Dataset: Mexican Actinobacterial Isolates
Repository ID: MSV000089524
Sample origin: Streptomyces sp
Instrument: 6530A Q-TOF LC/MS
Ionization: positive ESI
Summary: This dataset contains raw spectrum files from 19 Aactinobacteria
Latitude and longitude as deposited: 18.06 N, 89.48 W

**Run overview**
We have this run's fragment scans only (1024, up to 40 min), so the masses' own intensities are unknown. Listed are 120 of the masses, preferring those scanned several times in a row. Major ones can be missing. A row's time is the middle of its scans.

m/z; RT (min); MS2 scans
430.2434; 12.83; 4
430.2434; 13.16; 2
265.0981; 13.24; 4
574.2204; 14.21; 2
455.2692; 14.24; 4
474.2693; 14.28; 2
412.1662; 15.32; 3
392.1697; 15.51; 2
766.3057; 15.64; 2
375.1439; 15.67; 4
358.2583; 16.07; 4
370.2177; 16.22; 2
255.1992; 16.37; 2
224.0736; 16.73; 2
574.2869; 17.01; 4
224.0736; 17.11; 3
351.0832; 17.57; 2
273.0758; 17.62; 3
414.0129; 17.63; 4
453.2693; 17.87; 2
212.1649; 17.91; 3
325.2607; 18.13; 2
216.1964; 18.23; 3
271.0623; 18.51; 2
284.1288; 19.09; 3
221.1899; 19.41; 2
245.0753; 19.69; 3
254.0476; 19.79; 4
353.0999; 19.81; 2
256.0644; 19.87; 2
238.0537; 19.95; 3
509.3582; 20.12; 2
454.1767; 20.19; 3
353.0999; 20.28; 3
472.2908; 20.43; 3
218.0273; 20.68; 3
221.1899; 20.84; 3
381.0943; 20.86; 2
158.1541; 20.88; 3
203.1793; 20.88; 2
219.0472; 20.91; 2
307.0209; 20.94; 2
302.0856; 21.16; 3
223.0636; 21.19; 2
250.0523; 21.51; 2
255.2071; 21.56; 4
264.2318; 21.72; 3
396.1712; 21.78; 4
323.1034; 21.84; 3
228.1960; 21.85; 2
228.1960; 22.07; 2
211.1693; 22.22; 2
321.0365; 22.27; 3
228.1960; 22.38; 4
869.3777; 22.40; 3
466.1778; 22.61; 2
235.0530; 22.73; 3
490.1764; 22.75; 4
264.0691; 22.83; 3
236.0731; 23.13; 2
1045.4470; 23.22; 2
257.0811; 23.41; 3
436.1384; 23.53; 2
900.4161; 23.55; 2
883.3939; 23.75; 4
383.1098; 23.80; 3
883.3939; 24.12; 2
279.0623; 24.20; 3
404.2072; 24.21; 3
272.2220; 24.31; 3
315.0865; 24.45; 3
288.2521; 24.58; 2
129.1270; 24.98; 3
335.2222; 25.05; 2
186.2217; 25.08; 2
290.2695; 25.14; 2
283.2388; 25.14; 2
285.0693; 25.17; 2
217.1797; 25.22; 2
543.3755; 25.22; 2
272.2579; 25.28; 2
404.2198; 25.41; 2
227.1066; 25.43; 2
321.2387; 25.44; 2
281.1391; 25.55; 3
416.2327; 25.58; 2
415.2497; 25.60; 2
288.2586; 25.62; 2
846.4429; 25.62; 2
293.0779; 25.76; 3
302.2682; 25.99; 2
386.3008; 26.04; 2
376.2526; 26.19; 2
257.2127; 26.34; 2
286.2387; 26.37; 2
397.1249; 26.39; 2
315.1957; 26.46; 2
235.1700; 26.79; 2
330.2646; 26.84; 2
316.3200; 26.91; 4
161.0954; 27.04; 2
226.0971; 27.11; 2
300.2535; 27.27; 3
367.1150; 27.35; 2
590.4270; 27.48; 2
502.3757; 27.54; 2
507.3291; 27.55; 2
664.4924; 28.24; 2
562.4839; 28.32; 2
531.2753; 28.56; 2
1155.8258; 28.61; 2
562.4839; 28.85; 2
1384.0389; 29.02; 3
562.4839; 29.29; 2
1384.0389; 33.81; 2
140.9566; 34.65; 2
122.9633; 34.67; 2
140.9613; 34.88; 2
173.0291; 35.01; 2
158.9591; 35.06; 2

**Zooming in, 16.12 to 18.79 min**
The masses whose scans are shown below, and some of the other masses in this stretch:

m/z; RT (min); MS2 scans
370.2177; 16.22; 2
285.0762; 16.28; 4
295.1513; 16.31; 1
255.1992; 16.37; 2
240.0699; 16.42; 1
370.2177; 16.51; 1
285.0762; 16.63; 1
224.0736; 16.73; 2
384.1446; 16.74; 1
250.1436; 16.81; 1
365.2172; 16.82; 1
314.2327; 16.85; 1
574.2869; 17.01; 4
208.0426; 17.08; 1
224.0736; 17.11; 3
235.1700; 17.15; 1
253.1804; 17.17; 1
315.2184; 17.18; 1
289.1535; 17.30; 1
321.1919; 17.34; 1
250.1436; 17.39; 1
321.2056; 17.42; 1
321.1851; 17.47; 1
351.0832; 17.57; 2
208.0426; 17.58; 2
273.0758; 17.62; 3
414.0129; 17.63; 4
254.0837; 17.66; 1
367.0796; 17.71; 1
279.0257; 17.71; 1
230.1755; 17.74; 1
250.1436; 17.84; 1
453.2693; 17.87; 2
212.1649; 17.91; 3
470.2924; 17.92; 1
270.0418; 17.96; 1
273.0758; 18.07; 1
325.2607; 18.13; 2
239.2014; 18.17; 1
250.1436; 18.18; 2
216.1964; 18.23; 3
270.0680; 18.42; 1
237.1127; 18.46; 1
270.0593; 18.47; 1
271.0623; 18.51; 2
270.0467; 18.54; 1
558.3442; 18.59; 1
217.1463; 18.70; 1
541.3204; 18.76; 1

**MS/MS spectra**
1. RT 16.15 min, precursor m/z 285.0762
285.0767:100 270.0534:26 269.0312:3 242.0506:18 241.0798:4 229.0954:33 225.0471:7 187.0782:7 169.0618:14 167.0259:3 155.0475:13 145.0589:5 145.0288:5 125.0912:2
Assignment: C16H13O5+; most likely C16H12O5 as [M+H]+. No structure assigned.

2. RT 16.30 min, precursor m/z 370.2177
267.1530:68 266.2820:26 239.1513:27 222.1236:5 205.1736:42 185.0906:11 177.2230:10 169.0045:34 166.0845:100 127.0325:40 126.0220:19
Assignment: Tentative formulas, best first: C18H32N3O3S+, score 0.09.

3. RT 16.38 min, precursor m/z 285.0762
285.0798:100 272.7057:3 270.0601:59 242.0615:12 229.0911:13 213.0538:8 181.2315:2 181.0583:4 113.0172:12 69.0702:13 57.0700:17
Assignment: Fragments with one fitting formula: 69.0702 C5H9+, 57.0700 C4H9+.

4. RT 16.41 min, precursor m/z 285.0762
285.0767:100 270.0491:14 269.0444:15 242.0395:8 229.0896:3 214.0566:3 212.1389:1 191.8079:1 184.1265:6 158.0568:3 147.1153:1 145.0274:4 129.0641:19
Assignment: C16H13O5+; most likely C16H12O5 as [M+H]+. No structure assigned.

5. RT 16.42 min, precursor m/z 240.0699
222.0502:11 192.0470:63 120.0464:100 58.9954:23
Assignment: Ion formula probably C11H14NO3S+.
Annotated peaks: 58.9954: C2H3S+ | 120.0464: C4H10NOS+ | 192.0470: C10H10NOS+ (loss of CH4O2)

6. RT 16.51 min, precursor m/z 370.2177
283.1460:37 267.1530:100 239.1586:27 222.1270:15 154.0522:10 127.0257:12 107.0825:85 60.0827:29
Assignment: Tentative formulas, best first: C18H32N3O3S+, score 0.10.

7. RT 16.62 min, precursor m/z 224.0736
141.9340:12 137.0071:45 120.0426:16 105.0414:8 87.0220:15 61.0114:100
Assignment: Tentative formulas, best first: C11H14NO2S+, score 0.79. The first would be C11H13NO2S as [M+H]+. Under C11H14NO2S+: peaks explained: 137.0071 C7H5OS+, 120.0426 C7H6NO+, 61.0114 C2H5S+.

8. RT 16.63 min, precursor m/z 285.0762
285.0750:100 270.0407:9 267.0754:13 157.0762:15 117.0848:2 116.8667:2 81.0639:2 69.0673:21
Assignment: Ion formula C16H13O5+; adduct and structure open. A better scan would help confirm this.

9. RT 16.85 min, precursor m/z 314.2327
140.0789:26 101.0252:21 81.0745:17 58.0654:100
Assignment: Fragments with one fitting formula: 58.0654 C3H8N+. Tentative formulas, best first: C17H32NO4+, score 0.21.

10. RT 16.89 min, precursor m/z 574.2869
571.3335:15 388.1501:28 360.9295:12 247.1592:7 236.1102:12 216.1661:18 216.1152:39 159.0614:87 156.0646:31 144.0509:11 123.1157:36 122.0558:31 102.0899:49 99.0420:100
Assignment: Ion formula probably C27H44NO12+. A better scan would help confirm this.
Annotated peaks: 99.0420: C5H7O2+ | 102.0899: C5H12NO+ | 123.1157: C9H15+ | 156.0646: C7H10NO3+ | 236.1102: C9H18NO6+

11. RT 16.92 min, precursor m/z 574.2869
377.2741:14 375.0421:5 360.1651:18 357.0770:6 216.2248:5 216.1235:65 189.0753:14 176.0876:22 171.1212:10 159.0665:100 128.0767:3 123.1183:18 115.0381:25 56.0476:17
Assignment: Ion formula probably C27H44NO12+. A better scan would help confirm this.
Annotated peaks: 56.0476: C3H6N+ | 115.0381: C5H7O3+ | 123.1183: C9H15+ | 159.0665: C7H11O4+ | 189.0753: C8H13O5+ | 216.1235: C10H18NO4+ | 357.0770: C15H17O10+ | 360.1651: C16H26NO8+

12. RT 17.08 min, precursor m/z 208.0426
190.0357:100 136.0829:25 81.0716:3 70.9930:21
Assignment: Ion formula probably C10H10NO2S+. This ion alone may not settle the call.

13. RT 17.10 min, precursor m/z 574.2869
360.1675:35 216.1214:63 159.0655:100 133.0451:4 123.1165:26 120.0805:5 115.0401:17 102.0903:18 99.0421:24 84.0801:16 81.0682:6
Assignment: Ion formula probably C27H44NO12+.
Annotated peaks: 81.0682: C6H9+ | 84.0801: C5H10N+ | 99.0421: C5H7O2+ | 102.0903: C5H12NO+ | 115.0401: C5H7O3+ | 120.0805: C8H10N+ | 123.1165: C9H15+ | 159.0655: C7H11O4+ | 216.1214: C10H18NO4+ | 360.1675: C16H26NO8+

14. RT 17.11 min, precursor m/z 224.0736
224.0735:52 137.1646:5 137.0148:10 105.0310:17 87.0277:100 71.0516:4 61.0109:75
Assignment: Tentative formulas, best first: C11H14NO2S+, score 0.68. The first would be C11H13NO2S as [M+H]+. Under C11H14NO2S+: assigned ions: 87.0277 C4H7S+, 61.0109 C2H5S+.

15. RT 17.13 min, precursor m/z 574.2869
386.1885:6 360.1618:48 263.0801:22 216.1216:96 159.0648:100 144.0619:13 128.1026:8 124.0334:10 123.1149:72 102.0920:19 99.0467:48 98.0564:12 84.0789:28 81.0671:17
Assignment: Ion formula probably C27H44NO12+.
Annotated peaks: 84.0789: C5H10N+ | 102.0920: C5H12NO+ | 123.1149: C9H15+ | 159.0648: C7H11O4+ | 216.1216: C10H18NO4+

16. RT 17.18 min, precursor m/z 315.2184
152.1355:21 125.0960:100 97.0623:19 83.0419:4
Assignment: Tentative formulas, best first: C18H27N4O+, score 0.12.

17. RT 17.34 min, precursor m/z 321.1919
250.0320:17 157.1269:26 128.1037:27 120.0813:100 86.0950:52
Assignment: Ion formula probably C16H25N4O3+.
Possible structures for C16H24N4O3 [M+H]+ (probability): CCC(C)C(NC(=O)C(Cc1ccccc1)NC(N)=O)C(N)=O (in silico) 0.11 | none of these 0.89
Annotated peaks: 86.0950: C5H12N+ | 120.0813: C8H10N+

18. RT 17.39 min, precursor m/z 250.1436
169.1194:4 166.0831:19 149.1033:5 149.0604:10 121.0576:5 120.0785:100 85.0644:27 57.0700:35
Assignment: Ion formula C14H20NO3+; adduct and structure open.
Annotated peaks: 57.0700: C4H9+ | 85.0644: C5H9O+ | 149.0604: C9H9O2+

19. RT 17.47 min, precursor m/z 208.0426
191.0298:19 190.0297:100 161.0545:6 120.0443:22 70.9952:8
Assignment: C10H10NO2S+; most likely C10H9NO2S as [M+H]+. No structure assigned.
Possible structures for C10H9NO2S [M+H]+ (probability): Aeruginol, OCc1csc(-c2ccccc2O)n1 0.29 | 4-[4-(hydroxymethyl)-1,3-thiazol-2-yl]phenol, OCc1csc(-c2ccc(O)cc2)n1 0.07 | none of these 0.64
Annotated peaks: 70.9952: C3H3S+ | 120.0443: C7H6NO+ (loss of C3H4OS) | 190.0297: C10H8NOS+ (loss of H2O)

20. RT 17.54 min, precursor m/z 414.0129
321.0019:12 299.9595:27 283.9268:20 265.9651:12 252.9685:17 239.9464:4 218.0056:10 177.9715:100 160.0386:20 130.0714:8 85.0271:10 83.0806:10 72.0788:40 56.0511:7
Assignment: Fragments with one fitting formula: 72.0788 C4H10N+, 56.0511 C3H6N+.

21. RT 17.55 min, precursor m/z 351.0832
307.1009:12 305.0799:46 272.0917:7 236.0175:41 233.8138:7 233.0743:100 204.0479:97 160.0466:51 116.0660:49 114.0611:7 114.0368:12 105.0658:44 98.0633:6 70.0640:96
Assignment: Fragments with one fitting formula: 70.0640 C4H8N+. Tentative formulas, best first: C12H19N2O8S+, score 0.16.

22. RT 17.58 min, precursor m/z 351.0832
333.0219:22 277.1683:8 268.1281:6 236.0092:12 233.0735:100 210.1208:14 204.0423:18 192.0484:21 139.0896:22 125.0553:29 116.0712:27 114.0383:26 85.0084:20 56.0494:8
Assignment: Fragments with one fitting formula: 116.0712 C5H10NO2+, 56.0494 C3H6N+.

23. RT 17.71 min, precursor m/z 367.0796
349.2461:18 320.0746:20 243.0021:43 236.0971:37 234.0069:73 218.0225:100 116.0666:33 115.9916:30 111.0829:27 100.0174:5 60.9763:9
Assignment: Tentative formulas, best first: C16H19N2O4S2+, score 0.09.

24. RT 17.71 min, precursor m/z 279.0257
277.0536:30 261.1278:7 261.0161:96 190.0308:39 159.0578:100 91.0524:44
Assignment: Losses from the precursor: H2O to 261.0161. Tentative formulas, best first: C9H12O8P+, score 0.63; C12H11N2O2S2+, score 0.27. The first would be C9H11O8P as [M+H]+. Under C9H12O8P+: assigned ions: 261.0161 C9H10O7P+, 91.0524 C7H7+.

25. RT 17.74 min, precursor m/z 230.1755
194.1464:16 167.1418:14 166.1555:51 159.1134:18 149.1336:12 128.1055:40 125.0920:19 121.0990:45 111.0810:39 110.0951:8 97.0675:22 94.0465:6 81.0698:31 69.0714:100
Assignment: Ion formula probably C12H24NO3+.
Annotated peaks: 69.0714: C5H9+ | 81.0698: C6H9+ | 110.0951: C7H12N+ | 111.0810: C7H11O+ | 128.1055: C7H14NO+ | 149.1336: C11H17+ | 167.1418: C11H19O+ (loss of CH5NO2)

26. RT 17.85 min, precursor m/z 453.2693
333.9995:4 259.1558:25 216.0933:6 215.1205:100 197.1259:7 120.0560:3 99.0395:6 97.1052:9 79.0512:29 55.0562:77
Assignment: Ion formula probably C21H41O10+. A better scan would help confirm this. Much of the strong signal is not assigned to this ion.

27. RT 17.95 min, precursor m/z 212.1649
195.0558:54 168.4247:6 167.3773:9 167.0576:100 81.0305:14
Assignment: Ion formula probably C12H22NO2+. Much of the strong signal is not assigned to this ion.

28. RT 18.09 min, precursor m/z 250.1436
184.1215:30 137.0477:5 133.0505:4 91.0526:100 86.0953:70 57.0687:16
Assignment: Ion formula probably C14H20NO3+.
Annotated peaks: 57.0687: C4H9+ | 86.0953: C5H12N+ | 91.0526: C7H7+

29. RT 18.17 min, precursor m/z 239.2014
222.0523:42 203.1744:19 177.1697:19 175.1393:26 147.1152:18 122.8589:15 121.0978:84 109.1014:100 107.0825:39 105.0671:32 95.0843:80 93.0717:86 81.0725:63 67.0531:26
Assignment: Ion formula probably C15H27O2+. A better scan would help confirm this. Much of the strong signal is not assigned to this ion.

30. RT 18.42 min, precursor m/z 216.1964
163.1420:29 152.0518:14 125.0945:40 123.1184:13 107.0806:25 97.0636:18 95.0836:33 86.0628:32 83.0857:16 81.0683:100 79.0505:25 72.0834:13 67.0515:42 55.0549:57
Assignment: Ion formula C12H26NO2+; adduct and structure open. A better scan would help confirm this.
Annotated peaks: 55.0549: C4H7+ | 81.0683: C6H9+ | 83.0857: C6H11+ | 95.0836: C7H11+ | 97.0636: C6H9O+ | 123.1184: C9H15+

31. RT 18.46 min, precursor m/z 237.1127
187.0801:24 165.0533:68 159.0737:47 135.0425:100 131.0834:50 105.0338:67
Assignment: Ion formula probably C13H17O4+.
Possible structures for C13H16O4 [M+H]+ (probability): Methyl seco-fomannoxinate, COC(=O)c1ccc(OC=C(C)C)c(CO)c1 0.12 | methyl 2-(4,5-dimethyl-1,3-dioxolan-2-yl)benzoate, COC(=O)c1ccccc1C1OC(C)C(C)O1 0.04 | 1,3-benzodioxol-5-ylmethyl 2,2-dimethylpropanoate, CC(C)(C)C(=O)OCc1ccc2c(c1)OCO2 0.03 | none of these 0.81
Annotated peaks: 105.0338: C7H5O+ | 135.0425: C8H7O2+ | 165.0533: C9H9O3+ (loss of C4H8O)

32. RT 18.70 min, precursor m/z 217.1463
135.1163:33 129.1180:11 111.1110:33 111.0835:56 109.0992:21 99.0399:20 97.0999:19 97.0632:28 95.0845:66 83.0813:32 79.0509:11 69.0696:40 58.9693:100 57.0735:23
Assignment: Ion formula probably C11H21O4+. A better scan would help confirm this. Much of the strong signal is not assigned to this ion.

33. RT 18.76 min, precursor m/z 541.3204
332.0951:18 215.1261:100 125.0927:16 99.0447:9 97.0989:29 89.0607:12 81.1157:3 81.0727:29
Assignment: C25H49O12+; most likely C25H48O12 as [M+H]+. No structure assigned.
Possible structures for C25H48O12 [M+H]+ (probability): O=C(CCCCCCCC(=O)OCCOCCOCCOCCO)OCCOCCOCCOCCO (in silico) 0.09 | O=C(O)CCCCCCCC(=O)OCCOCCOCCOCCOCCOCCOCCOCCO (in silico) 0.07 | none of these 0.84
Annotated peaks: 89.0607: C4H9O2+ | 99.0447: C5H7O2+ | 215.1261: C11H19O4+

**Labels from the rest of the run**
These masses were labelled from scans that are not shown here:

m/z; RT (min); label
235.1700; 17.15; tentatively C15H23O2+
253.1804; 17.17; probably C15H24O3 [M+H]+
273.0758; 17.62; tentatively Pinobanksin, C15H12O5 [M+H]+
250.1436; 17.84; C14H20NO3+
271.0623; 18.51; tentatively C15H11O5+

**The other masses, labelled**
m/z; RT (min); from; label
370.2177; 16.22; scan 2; unlabelled
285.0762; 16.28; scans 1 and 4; probably C16H12O5 [M+H]+
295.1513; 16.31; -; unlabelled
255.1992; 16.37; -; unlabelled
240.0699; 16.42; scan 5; tentatively C11H14NO3S+
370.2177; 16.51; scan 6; unlabelled
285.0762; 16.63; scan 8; probably C16H13O5+
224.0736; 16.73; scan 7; unlabelled
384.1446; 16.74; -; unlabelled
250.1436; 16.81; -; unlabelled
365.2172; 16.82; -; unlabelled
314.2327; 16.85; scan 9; unlabelled
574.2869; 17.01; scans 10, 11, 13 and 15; tentatively C27H44NO12+
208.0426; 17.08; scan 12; tentatively C10H10NO2S+
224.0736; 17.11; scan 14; unlabelled
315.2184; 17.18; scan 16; unlabelled
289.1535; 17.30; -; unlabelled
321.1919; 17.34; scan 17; tentatively C16H25N4O3+
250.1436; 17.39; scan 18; C14H20NO3+
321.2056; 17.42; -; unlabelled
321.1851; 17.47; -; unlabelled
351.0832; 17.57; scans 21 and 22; unlabelled
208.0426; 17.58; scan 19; probably C10H9NO2S [M+H]+
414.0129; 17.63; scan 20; unlabelled
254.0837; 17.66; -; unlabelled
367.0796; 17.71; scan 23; unlabelled
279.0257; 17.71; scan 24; unlabelled
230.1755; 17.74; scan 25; tentatively C12H24NO3+
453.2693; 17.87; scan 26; tentatively C21H41O10+ (the spectrum may be mixed)
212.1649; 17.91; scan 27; tentatively C12H22NO2+ (the spectrum may be mixed)
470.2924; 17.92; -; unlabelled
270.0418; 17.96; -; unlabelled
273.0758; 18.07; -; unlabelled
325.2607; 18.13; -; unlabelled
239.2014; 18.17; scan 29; tentatively C15H27O2+ (the spectrum may be mixed)
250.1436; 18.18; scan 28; tentatively C14H20NO3+
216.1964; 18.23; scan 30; probably C12H26NO2+
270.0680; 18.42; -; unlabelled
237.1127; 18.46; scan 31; tentatively C13H17O4+
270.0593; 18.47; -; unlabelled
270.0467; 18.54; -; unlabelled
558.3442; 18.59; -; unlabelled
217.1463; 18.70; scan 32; tentatively C11H21O4+ (the spectrum may be mixed)
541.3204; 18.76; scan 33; probably C25H48O12 [M+H]+